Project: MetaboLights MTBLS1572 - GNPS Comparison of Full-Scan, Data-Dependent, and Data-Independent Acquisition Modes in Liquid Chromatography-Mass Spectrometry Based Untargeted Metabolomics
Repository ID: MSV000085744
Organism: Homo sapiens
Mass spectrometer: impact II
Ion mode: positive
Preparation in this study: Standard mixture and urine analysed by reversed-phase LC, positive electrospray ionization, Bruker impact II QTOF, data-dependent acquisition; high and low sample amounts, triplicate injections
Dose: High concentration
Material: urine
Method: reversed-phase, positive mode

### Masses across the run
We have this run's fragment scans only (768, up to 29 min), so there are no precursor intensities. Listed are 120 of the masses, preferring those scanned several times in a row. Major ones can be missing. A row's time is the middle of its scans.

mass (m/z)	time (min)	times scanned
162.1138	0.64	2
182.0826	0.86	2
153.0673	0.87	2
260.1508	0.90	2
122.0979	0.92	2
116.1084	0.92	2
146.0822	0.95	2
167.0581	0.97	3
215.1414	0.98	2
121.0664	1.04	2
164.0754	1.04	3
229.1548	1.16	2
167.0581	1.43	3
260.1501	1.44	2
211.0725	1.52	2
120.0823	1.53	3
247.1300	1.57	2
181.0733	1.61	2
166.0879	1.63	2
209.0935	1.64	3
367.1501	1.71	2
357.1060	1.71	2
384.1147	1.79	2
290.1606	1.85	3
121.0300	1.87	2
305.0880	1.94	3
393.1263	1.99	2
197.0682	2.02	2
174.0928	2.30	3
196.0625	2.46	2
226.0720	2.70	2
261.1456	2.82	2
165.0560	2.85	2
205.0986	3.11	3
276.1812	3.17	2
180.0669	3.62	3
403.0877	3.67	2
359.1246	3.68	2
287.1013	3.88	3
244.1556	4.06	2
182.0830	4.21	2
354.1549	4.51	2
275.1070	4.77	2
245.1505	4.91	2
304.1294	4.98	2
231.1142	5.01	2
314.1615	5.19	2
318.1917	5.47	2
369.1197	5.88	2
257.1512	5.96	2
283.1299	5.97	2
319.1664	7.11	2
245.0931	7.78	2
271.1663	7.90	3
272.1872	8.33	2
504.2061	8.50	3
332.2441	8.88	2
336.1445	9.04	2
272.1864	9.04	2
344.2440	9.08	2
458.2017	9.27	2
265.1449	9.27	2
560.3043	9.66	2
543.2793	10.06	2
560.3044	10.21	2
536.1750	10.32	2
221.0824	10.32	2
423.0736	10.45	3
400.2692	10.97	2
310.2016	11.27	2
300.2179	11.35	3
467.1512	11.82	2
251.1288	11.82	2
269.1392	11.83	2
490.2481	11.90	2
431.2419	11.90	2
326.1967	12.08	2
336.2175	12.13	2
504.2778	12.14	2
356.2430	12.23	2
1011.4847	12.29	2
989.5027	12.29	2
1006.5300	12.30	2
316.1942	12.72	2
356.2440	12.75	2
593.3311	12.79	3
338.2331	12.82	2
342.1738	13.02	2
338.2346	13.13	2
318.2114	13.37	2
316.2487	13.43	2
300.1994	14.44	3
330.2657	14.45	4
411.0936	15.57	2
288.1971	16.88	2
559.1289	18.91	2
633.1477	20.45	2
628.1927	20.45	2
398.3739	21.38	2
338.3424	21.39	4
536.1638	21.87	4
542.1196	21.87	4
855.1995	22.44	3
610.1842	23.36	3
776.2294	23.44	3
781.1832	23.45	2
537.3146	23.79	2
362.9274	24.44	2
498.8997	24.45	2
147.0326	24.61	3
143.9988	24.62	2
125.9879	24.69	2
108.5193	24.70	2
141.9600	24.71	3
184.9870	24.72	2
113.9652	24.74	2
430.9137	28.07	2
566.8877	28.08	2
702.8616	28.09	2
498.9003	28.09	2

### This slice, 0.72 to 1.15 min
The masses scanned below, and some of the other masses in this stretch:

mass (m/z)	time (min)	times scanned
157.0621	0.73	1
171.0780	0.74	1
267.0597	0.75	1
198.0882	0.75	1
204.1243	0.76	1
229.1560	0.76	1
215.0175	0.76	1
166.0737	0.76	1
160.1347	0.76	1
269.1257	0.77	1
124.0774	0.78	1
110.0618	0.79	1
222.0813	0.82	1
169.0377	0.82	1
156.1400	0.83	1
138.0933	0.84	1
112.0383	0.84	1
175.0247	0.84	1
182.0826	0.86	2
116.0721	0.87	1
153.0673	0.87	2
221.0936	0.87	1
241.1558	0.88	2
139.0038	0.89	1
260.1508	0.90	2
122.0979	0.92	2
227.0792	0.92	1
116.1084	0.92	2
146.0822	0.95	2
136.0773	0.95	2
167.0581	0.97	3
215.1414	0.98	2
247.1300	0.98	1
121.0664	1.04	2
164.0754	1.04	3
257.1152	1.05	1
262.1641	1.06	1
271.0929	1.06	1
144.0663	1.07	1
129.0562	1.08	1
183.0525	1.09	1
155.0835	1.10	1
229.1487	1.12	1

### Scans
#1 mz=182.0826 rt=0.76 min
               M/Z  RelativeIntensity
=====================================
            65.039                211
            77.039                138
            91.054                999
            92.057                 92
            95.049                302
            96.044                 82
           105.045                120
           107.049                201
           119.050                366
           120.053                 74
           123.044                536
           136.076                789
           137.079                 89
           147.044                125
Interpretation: Formula C9H11NO3, ion [M+H]+. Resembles Tyrosine (NC(Cc1ccc(O)cc1)C(=O)O) but not peak for peak; possibly an isomer. Belongs to Organic acids and derivatives / Carboxylic acids and derivatives.
Assigned peaks:
  147.044: C9H7O2+ (H2O + NH3 lost)
  136.076: C8H10NO+ (CH2O2 lost)
  123.044: C7H7O2+ (C2H5NO lost)
  119.050: C8H7O+ (CH5NO2 lost)
  107.049: C7H7O+ (C2H5NO2 lost)
  95.049: C6H7O+ (C3H5NO2 lost)
  91.054: C7H7+ (C2H5NO3 lost)
  77.039: C6H5+
  65.039: C5H5+

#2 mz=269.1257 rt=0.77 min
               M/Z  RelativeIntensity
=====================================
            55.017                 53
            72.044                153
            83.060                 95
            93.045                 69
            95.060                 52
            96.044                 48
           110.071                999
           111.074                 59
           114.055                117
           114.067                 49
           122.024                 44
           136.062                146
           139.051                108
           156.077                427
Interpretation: [M+H]+ of C11H16N4O4. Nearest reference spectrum N-Acetyl-L-carnosine, CC(=O)NCCC(=O)NC(Cc1cnc[nH]1)C(=O)O; the fit is partial, so an isomer is as likely.
Assigned peaks:
  156.077: C6H10N3O2+
  114.055: C5H8NO2+
  110.071: C5H8N3+
  95.060: C5H7N2+
  93.045: C5H5N2+
  83.060: C4H7N2+
  72.044: C3H6NO+
  55.017: C3H3O+

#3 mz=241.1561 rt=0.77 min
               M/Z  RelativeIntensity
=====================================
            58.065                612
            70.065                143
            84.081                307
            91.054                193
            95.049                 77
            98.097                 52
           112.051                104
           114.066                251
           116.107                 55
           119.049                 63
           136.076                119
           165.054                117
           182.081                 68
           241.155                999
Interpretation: Best ion formula, uncertain: C12H21N2O3+. This spectrum alone may not be enough to confirm it. Estimated probability 0.72.
Assigned peaks:
  241.155: C12H21N2O3+ precursor
  182.081: C9H12NO3+ (C3H9N lost)
  136.076: C8H10NO+
  119.049: C8H7O+
  116.107: C6H14NO+
  98.097: C6H12N+
  95.049: C6H7O+
  91.054: C7H7+
  84.081: C5H10N+
  70.065: C4H8N+
  58.065: C3H8N+

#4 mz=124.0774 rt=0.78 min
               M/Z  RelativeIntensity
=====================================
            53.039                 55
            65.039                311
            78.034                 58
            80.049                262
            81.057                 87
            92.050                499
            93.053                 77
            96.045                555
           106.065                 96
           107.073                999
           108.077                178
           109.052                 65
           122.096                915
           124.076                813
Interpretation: Composition C7H10NO+; not identified further. Estimated probability 1.00. Class: Pyridines and derivatives.
Assigned peaks:
  124.076: C7H10NO+ precursor
  106.065: C7H8N+ (H2O lost)
  96.045: C5H6NO+ (C2H4 lost)
  92.050: C6H6N+ (CH4O lost)
  80.049: C5H6N+ (C2H4O lost)
  78.034: C5H4N+ (C2H6O lost)
  65.039: C5H5+ (C2H5NO lost)
  53.039: C4H5+ (C3H5NO lost)

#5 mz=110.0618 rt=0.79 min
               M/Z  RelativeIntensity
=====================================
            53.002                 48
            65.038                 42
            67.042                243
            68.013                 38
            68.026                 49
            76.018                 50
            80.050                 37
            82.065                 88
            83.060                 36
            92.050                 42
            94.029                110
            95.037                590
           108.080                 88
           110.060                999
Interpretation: Composition C6H8NO+; not identified further. Estimated probability 0.92.
Assigned peaks:
  110.060: C6H8NO+ precursor
  94.029: C5H4NO+ (CH4 lost)
  92.050: C6H6N+ (H2O lost)
  82.065: C5H8N+ (CO lost)
  80.050: C5H6N+ (CH2O lost)
  68.013: C3H2NO+ (C3H6 lost)
  65.038: C5H5+ (CH3NO lost)
  53.002: C3HO+ (C3H7N lost)

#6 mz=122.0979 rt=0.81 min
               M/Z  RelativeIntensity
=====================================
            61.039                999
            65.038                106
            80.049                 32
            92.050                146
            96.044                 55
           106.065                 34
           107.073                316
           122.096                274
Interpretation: Best ion formula, uncertain: C8H12N+. Some main peaks are unassigned, so the spectrum may be mixed.

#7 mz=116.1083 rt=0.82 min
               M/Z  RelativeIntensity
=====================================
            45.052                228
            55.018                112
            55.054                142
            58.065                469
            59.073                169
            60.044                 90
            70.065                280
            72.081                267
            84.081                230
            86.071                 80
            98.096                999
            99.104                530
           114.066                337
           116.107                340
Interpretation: Composition C6H14NO+; not identified further. Estimated probability 0.92.
Assigned peaks:
  116.107: C6H14NO+ precursor
  98.096: C6H12N+ (H2O lost)
  84.081: C5H10N+ (CH4O lost)
  72.081: C4H10N+ (C2H4O lost)
  70.065: C4H8N+ (C2H6O lost)
  60.044: C2H6NO+ (C4H8 lost)
  58.065: C3H8N+ (C3H6O lost)
  55.054: C4H7+ (C2H7NO lost)
  55.018: C3H3O+

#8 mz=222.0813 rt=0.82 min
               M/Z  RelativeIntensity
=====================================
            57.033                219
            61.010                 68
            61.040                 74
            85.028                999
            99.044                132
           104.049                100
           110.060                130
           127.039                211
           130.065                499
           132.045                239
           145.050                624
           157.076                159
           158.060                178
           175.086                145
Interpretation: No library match. Formula: undetermined. Small ions: 85.028 C4H5O2+, 57.033 C3H5O+.

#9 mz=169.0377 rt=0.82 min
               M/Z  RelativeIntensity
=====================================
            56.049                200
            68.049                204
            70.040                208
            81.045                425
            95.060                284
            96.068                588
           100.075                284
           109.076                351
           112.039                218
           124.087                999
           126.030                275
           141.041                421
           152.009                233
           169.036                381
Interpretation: Composition C5H5N4O3+; not identified further. Some main peaks are unassigned, so the spectrum may be mixed.

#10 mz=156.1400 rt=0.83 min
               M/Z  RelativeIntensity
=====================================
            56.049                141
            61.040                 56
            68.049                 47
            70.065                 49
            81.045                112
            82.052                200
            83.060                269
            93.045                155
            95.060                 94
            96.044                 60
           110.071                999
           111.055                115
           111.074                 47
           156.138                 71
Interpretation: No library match. Formula candidates: C9H18NO+ 0.43. Small ions: 56.049 C3H6N+.

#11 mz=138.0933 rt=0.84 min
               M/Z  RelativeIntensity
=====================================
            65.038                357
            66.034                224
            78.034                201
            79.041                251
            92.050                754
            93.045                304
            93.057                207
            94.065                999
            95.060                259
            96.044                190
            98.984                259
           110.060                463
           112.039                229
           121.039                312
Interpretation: Best ion formula, uncertain: C8H12NO+. This spectrum alone may not be enough to confirm it. Estimated probability 0.50.
Assigned peaks:
  110.060: C6H8NO+ (C2H4 lost)
  96.044: C5H6NO+ (C3H6 lost)
  94.065: C6H8N+ (C2H4O lost)
  92.050: C6H6N+ (C2H6O lost)
  78.034: C5H4N+ (C3H8O lost)
  66.034: C4H4N+ (C4H8O lost)
  65.038: C5H5+ (C3H7NO lost)

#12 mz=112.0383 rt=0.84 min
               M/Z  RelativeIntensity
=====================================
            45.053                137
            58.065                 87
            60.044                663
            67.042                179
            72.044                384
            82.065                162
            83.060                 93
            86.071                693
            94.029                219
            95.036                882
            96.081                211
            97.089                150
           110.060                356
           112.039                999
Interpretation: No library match. Formula: undetermined. Small ions: 72.044 C3H6NO+, 60.044 C2H6NO+.

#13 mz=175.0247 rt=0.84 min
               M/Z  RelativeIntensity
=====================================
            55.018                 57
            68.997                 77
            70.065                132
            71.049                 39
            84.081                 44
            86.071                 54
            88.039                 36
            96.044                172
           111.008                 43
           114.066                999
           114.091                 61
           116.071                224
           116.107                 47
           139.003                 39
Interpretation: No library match. Formula: undetermined. Small ions: 55.018 C3H3O+.

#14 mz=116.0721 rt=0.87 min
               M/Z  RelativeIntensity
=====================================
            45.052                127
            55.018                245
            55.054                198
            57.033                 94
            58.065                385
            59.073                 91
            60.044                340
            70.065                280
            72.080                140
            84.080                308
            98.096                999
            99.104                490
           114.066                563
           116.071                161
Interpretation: C5H10NO2+; most likely C5H9NO2 as [M+H]+. No structure assigned.

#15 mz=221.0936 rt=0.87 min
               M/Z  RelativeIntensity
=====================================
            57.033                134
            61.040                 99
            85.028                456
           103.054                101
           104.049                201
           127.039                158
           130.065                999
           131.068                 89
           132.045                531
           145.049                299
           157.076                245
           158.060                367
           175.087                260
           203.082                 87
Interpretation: Best formula C11H12N2O3 as [M+H]+; not identified further.
Assigned peaks:
  203.082: C11H11N2O2+ (H2O lost)
  175.087: C10H11N2O+ (CH2O2 lost)
  158.060: C10H8NO+ (CH5NO2 lost)
  157.076: C10H9N2+ (CH2O2 + H2O lost)
  132.045: C8H6NO+ (C3H7NO2 lost)
  130.065: C9H8N+ (C2H5NO3 lost)
  127.039: C6H7O3+ (C5H6N2 lost)
  104.049: C7H6N+
  103.054: C8H7+
  85.028: C4H5O2+
  57.033: C3H5O+

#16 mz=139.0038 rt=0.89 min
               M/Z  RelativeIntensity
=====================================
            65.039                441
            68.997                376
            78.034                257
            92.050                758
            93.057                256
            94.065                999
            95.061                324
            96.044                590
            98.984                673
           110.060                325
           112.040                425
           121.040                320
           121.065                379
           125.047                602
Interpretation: Best ion formula, uncertain: C6H3O4+. This spectrum alone may not be enough to confirm it. Some main peaks are unassigned, so the spectrum may be mixed.

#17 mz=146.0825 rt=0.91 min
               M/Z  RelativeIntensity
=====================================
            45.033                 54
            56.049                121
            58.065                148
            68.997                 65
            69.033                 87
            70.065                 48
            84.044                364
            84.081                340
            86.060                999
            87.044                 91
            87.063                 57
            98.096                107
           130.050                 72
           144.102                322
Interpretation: C6H12NO3+; most likely C6H11NO3 as [M+H]+. No structure assigned. Estimated probability 0.97.
Possible structures for C6H11NO3 [M+H]+ (probability):
  4-acetamidobutanoate, CC(=O)NCCCC(=O)O: 0.26
  none of these: 0.74
Assigned peaks:
  130.050: C5H8NO3+ (CH4 lost)
  87.044: C4H7O2+ (C2H5NO lost)
  86.060: C4H8NO+ (C2H4O2 lost)
  84.081: C5H10N+ (CH2O3 lost)
  84.044: C4H6NO+ (C2H6O2 lost)
  70.065: C4H8N+ (C2H4O3 lost)
  69.033: C4H5O+ (C2H7NO2 lost)
  68.997: C3HO2+
  58.065: C3H8N+ (C3H4O3 lost)
  56.049: C3H6N+ (C3H6O3 lost)
  45.033: C2H5O+

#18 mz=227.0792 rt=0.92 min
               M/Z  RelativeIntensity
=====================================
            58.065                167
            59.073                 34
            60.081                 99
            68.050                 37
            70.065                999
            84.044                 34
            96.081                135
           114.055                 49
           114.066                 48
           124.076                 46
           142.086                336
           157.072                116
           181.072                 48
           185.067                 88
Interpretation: C8H11N4O4+; most likely C8H10N4O4 as [M+H]+. No structure assigned. Estimated probability 0.87.
Possible structures for C8H10N4O4 [M+H]+ (probability):
  5-Acetylamino-6-formylamino-3-methyluracil, CC(=O)Nc1c(NC=O)[nH]c(=O)n(C)c1=O: 0.32
  CC(=O)Nc1[nH]c(=O)n(C)c(=O)c1NC=O: 0.18
  none of these: 0.50
Assigned peaks:
  185.067: C6H9N4O3+ (C2H2O lost)
  181.072: C7H9N4O2+ (CH2O2 lost)
  157.072: C5H9N4O2+ (C3H2O2 lost)
  124.076: C7H10NO+
  114.066: C4H8N3O+
  114.055: C5H8NO2+
  96.081: C6H10N+
  70.065: C4H8N+
  58.065: C3H8N+

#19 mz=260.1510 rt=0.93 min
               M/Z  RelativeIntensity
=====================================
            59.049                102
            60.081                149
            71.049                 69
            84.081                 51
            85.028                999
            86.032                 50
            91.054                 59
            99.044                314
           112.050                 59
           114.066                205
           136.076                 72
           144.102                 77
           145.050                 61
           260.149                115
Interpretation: Level 3: CAR 5:1;O | C12H21NO5 | [M+H]+.
Assigned peaks:
  260.149: C12H22NO5+ precursor
  145.050: C6H9O4+
  144.102: C7H14NO2+
  136.076: C8H10NO+
  99.044: C5H7O2+
  91.054: C7H7+
  85.028: C4H5O2+
  84.081: C5H10N+
  71.049: C4H7O+
  60.081: C3H10N+
  59.049: C3H7O+

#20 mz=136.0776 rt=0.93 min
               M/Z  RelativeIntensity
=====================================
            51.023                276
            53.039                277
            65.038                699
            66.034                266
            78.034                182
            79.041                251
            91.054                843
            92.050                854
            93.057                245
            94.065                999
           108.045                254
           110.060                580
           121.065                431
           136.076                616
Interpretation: Best ion formula, uncertain: C8H10NO+. Possibly formed in the source. Estimated probability 0.85.
Assigned peaks:
  136.076: C8H10NO+ precursor
  110.060: C6H8NO+ (C2H2 lost)
  108.045: C6H6NO+ (C2H4 lost)
  94.065: C6H8N+ (C2H2O lost)
  92.050: C6H6N+ (C2H4O lost)
  91.054: C7H7+ (CH3NO lost)
  78.034: C5H4N+ (C3H6O lost)
  66.034: C4H4N+ (C4H6O lost)
  65.038: C5H5+ (C3H5NO lost)
  53.039: C4H5+ (C4H5NO lost)
  51.023: C4H3+ (C4H7NO lost)

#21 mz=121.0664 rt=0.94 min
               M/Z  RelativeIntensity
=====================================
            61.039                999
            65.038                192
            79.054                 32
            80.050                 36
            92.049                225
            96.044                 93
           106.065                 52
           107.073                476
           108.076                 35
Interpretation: Best ion formula, uncertain: C8H9O+. Possibly formed in the source. Some main peaks are unassigned, so the spectrum may be mixed.

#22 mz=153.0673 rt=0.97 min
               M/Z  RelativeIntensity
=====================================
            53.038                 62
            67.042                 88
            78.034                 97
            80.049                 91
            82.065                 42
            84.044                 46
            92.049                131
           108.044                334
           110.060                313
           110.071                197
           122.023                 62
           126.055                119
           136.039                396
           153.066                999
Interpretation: Level 3: C7H8N2O2 | [M+H]+ | N1-Methyl-2-pyridone-5-carboxamide or isomer | c1cc(=O)n(C)cc1C(=N)O. (Organoheterocyclic compounds > Pyridines and derivatives).
Assigned peaks:
  136.039: C7H6NO2+ (NH3 lost)
  122.023: C6H4NO2+ (CH5N lost)
  110.060: C6H8NO+ (HNCO lost)
  108.044: C6H6NO+ (CH3NO lost)
  92.049: C6H6N+ (CH3NO2 lost)
  84.044: C4H6NO+ (C3H3NO lost)
  82.065: C5H8N+ (C2HNO2 lost)
  80.049: C5H6N+ (C2H3NO2 lost)
  78.034: C5H4N+ (C2H5NO2 lost)
  53.038: C4H5+

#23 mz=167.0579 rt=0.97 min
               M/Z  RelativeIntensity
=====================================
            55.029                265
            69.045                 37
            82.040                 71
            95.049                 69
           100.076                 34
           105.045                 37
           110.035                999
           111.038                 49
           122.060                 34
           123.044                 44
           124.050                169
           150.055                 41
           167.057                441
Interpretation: C6H7N4O2+; most likely C6H6N4O2 as [M+H]+. No structure assigned. Estimated probability 0.96.
Possible structures for C6H6N4O2 [M+H]+ (probability):
  1-Methylxanthine, Cn1c(=O)[nH]c2nc[nH]c2c1=O: 0.10
  5-hydroxy-4,7-dihydro-1H-imidazo[4,5-e][1,4]diazepin-8-one, O=C1NC=C(O)Nc2nc[nH]c21: 0.05
  none of these: 0.85
Assigned peaks:
  167.057: C6H7N4O2+ precursor
  124.050: C5H6N3O+ (HNCO lost)
  110.035: C4H4N3O+ (C2H3NO lost)
  82.040: C3H4N3+ (C3H3NO2 lost)
  55.029: C2H3N2+

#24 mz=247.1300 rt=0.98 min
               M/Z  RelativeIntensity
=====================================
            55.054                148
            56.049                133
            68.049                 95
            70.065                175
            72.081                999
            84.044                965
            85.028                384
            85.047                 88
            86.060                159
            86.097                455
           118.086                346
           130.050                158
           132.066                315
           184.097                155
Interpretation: C10H19N2O5+; most likely C10H18N2O5 as [M+H]+. No structure assigned. Estimated probability 0.89. Class: Carboxylic acids and derivatives.
Possible structures for C10H18N2O5 [M+H]+ (probability):
  gamma-glutamylvaline, CC(C)C(NC(=O)CCC(N)C(=O)O)C(=O)O: 0.36
  H-glu-val-oh, CC(C)C(NC(=O)C(N)CCC(=O)O)C(=O)O: 0.05
  2-amino-5-[[(1S)-1-carboxybutyl]amino]-5-oxopentanoic acid, CCCC(NC(=O)CCC(N)C(=O)O)C(=O)O: 0.05
  none of these: 0.54
Assigned peaks:
  184.097: C9H14NO3+ (CH5NO2 lost)
  132.066: C5H10NO3+
  130.050: C5H8NO3+
  118.086: C5H12NO2+
  86.097: C5H12N+
  86.060: C4H8NO+
  85.028: C4H5O2+
  84.044: C4H6NO+
  72.081: C4H10N+
  70.065: C4H8N+
  68.049: C4H6N+
  56.049: C3H6N+
  55.054: C4H7+

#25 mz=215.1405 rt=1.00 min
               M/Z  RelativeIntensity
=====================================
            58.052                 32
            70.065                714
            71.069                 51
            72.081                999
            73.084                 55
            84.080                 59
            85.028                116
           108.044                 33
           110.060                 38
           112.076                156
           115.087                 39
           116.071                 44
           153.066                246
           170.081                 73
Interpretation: C10H19N2O3+; most likely C10H18N2O3 as [M+H]+. No structure assigned. Estimated probability 0.91. Class: Carboxylic acids and derivatives.
Possible structures for C10H18N2O3 [M+H]+ (probability):
  1-[2-(propylamino)acetyl]pyrrolidine-2-carboxylic acid, CCCNCC(=O)N1CCCC1C(=O)O: 0.07
  Valylproline, CC(C)C(N)C(=O)N1CCCC1C(=O)O: 0.05
  1-[2-(propan-2-ylamino)acetyl]pyrrolidine-2-carboxylic acid, CC(C)NCC(=O)N1CCCC1C(=O)O: 0.04
  none of these: 0.84
Assigned peaks:
  170.081: C8H12NO3+ (C2H7N lost)
  153.066: C7H9N2O2+
  116.071: C5H10NO2+ (C5H9NO lost)
  112.076: C6H10NO+
  85.028: C4H5O2+
  84.080: C5H10N+
  72.081: C4H10N+
  70.065: C4H8N+

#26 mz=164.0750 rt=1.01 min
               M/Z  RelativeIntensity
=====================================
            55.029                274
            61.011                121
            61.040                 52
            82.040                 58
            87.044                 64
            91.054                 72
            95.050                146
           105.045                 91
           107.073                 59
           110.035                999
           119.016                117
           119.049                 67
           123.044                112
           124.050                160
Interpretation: Best ion formula, uncertain: C6H14NO2S+. Some main peaks are unassigned, so the spectrum may be mixed.

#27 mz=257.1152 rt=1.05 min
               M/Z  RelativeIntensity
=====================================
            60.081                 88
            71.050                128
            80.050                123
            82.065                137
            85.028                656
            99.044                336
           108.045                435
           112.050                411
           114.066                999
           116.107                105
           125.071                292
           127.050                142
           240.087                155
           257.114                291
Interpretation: C11H17N2O5+; most likely C11H16N2O5 as [M+H]+. No structure assigned. Estimated probability 0.86.
Possible structures for C11H16N2O5 [M+H]+ (probability):
  1-(beta-Ribofuranosyl)-1,4-dihydronicotinamide, NC(=O)C1=CN(C2OC(CO)C(O)C2O)C=CC1: 0.49
  none of these: 0.51
Assigned peaks:
  257.114: C11H17N2O5+ precursor
  240.087: C11H14NO5+ (NH3 lost)
  127.050: C5H7N2O2+
  125.071: C6H9N2O+
  116.107: C6H14NO+
  108.045: C6H6NO+
  99.044: C5H7O2+
  85.028: C4H5O2+
  82.065: C5H8N+
  80.050: C5H6N+
  71.050: C4H7O+
  60.081: C3H10N+

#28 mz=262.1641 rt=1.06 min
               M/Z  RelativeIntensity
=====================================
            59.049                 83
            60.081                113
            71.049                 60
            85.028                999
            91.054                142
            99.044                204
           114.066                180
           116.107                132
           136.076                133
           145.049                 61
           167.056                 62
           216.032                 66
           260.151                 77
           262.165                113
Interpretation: A weak lead: CAR 5:0;O, C12H23NO5, [M+H]+. Estimated probability 0.58.
Assigned peaks:
  262.165: C12H24NO5+ precursor
  145.049: C6H9O4+
  136.076: C8H10NO+
  116.107: C6H14NO+
  99.044: C5H7O2+
  91.054: C7H7+
  85.028: C4H5O2+
  71.049: C4H7O+
  60.081: C3H10N+
  59.049: C3H7O+

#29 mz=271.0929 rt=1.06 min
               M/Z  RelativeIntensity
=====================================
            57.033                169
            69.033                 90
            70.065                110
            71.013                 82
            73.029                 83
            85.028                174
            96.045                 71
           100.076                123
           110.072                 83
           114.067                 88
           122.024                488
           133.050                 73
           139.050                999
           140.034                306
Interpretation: C11H15N2O6+; most likely C11H14N2O6 as [M+H]+. No structure assigned. Estimated probability 0.82.
Possible structures for C11H14N2O6 [M+H]+ (probability):
  1 Beta-ribofuranosylpyridin-4-one 3-carboxamide, NC(=O)c1cn(C2OC(CO)C(O)C2O)ccc1=O: 0.14
  NC(=O)c1cccn(C2OC(CO)C(O)C2O)c1=O: 0.06
  none of these: 0.80
Assigned peaks:
  140.034: C6H6NO3+
  139.050: C6H7N2O2+
  133.050: C5H9O4+
  122.024: C6H4NO2+
  100.076: C5H10NO+
  96.045: C5H6NO+
  85.028: C4H5O2+
  73.029: C3H5O2+
  71.013: C3H3O2+
  70.065: C4H8N+
  69.033: C4H5O+
  57.033: C3H5O+

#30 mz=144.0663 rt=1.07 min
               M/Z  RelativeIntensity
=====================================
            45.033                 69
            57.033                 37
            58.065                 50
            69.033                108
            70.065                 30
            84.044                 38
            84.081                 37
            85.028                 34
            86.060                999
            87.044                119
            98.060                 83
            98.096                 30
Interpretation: Composition C6H10NO3+; not identified further. Estimated probability 0.98.
Possible structures (probability):
  4-[(2-hydroxyacetyl)amino]butanoic acid, O=C(O)CCCNC(=O)CO as [M+H-H2O]+ (in silico): 0.11
  1,4-oxazocane-3,8-dione, O=C1COC(=O)CCCN1 as [M+H]+: 0.08
  none of these: 0.81
Assigned peaks:
  98.060: C5H8NO+ (CH2O2 lost)
  87.044: C4H7O2+ (C2H3NO lost)
  86.060: C4H8NO+ (C2H2O2 lost)
  69.033: C4H5O+ (C2H5NO2 lost)
  58.065: C3H8N+ (C3H2O3 lost)
  45.033: C2H5O+ (C4H5NO2 lost)

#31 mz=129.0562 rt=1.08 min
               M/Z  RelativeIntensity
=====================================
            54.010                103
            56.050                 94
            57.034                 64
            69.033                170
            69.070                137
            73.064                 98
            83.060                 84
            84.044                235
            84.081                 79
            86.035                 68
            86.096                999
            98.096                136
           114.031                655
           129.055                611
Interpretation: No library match. Formula: undetermined. Neutral losses: C2H4O2 to 69.033. Small ions: 69.070 C5H9+, 57.034 C3H5O+.

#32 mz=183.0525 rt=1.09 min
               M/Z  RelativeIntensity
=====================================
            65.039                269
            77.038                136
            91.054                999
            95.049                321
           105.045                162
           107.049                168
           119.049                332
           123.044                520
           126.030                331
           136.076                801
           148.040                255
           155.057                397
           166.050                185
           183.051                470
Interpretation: C6H7N4O3+; most likely C6H6N4O3 as [M+H]+. No structure assigned.

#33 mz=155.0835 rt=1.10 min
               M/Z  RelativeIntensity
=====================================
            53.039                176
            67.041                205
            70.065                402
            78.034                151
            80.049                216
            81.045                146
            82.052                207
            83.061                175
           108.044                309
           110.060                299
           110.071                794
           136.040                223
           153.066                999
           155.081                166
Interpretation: Composition C7H11N2O2+; not identified further. Estimated probability 0.92.
Assigned peaks:
  155.081: C7H11N2O2+ precursor
  110.060: C6H8NO+ (CH3NO lost)
  108.044: C6H6NO+ (CH5NO lost)
  83.061: C4H7N2+ (C3H4O2 lost)
  81.045: C4H5N2+ (C3H6O2 lost)
  80.049: C5H6N+ (C2H5NO2 lost)
  78.034: C5H4N+ (C2H7NO2 lost)
  70.065: C4H8N+ (C3H3NO2 lost)
  53.039: C4H5+

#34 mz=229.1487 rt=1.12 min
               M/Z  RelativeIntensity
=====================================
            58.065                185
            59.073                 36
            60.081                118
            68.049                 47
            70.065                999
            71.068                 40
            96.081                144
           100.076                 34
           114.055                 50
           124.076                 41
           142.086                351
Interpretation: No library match. Formula: undetermined. Small ions: 96.081 C6H10N+, 70.065 C4H8N+, 60.081 C3H10N+, 58.065 C3H8N+.

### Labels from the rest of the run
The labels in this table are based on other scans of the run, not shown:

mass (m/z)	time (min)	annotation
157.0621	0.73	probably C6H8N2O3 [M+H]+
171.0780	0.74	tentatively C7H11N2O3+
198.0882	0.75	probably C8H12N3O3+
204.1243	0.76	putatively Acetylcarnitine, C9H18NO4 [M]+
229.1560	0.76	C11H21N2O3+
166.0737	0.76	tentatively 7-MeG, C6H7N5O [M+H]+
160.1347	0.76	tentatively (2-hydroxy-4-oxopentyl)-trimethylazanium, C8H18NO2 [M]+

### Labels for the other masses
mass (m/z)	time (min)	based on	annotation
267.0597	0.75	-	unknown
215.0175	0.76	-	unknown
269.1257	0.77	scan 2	tentatively N-Acetyl-L-carnosine or an isomer, C11H16N4O4 [M+H]+
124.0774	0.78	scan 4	C7H10NO+
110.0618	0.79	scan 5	C6H8NO+
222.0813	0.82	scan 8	unknown
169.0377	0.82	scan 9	probably C5H5N4O3+ (the spectrum may be mixed)
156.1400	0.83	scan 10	unknown
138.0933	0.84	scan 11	tentatively C8H12NO+
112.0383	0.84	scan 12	unknown
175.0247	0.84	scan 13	unknown
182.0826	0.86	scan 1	tentatively Tyrosine or an isomer, C9H11NO3 [M+H]+
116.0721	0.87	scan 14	probably C5H9NO2 [M+H]+
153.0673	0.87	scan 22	tentatively N1-Methyl-2-pyridone-5-carboxamide or an isomer, C7H8N2O2 [M+H]+
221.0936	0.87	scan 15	probably C11H12N2O3 [M+H]+
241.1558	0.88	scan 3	tentatively C12H21N2O3+
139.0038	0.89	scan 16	tentatively C6H3O4+ (the spectrum may be mixed)
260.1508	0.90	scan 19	CAR 5:1;O, C12H21NO5 [M+H]+
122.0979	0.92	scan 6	tentatively C8H12N+ (the spectrum may be mixed)
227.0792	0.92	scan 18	probably C8H10N4O4 [M+H]+
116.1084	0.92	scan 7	C6H14NO+
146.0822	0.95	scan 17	probably C6H11NO3 [M+H]+
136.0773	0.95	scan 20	tentatively C8H10NO+
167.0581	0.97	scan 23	probably C6H6N4O2 [M+H]+
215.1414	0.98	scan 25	probably C10H18N2O3 [M+H]+
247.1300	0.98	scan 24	probably C10H18N2O5 [M+H]+
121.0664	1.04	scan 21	tentatively C8H9O+ (the spectrum may be mixed)
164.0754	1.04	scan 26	tentatively C6H14NO2S+ (the spectrum may be mixed)
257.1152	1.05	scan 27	probably C11H16N2O5 [M+H]+
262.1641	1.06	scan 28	tentatively CAR 5:0;O, C12H23NO5 [M+H]+
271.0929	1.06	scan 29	probably C11H14N2O6 [M+H]+
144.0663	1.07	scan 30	C6H10NO3+
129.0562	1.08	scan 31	unknown
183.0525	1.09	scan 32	probably C6H6N4O3 [M+H]+
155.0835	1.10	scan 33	C7H11N2O2+
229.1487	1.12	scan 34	unknown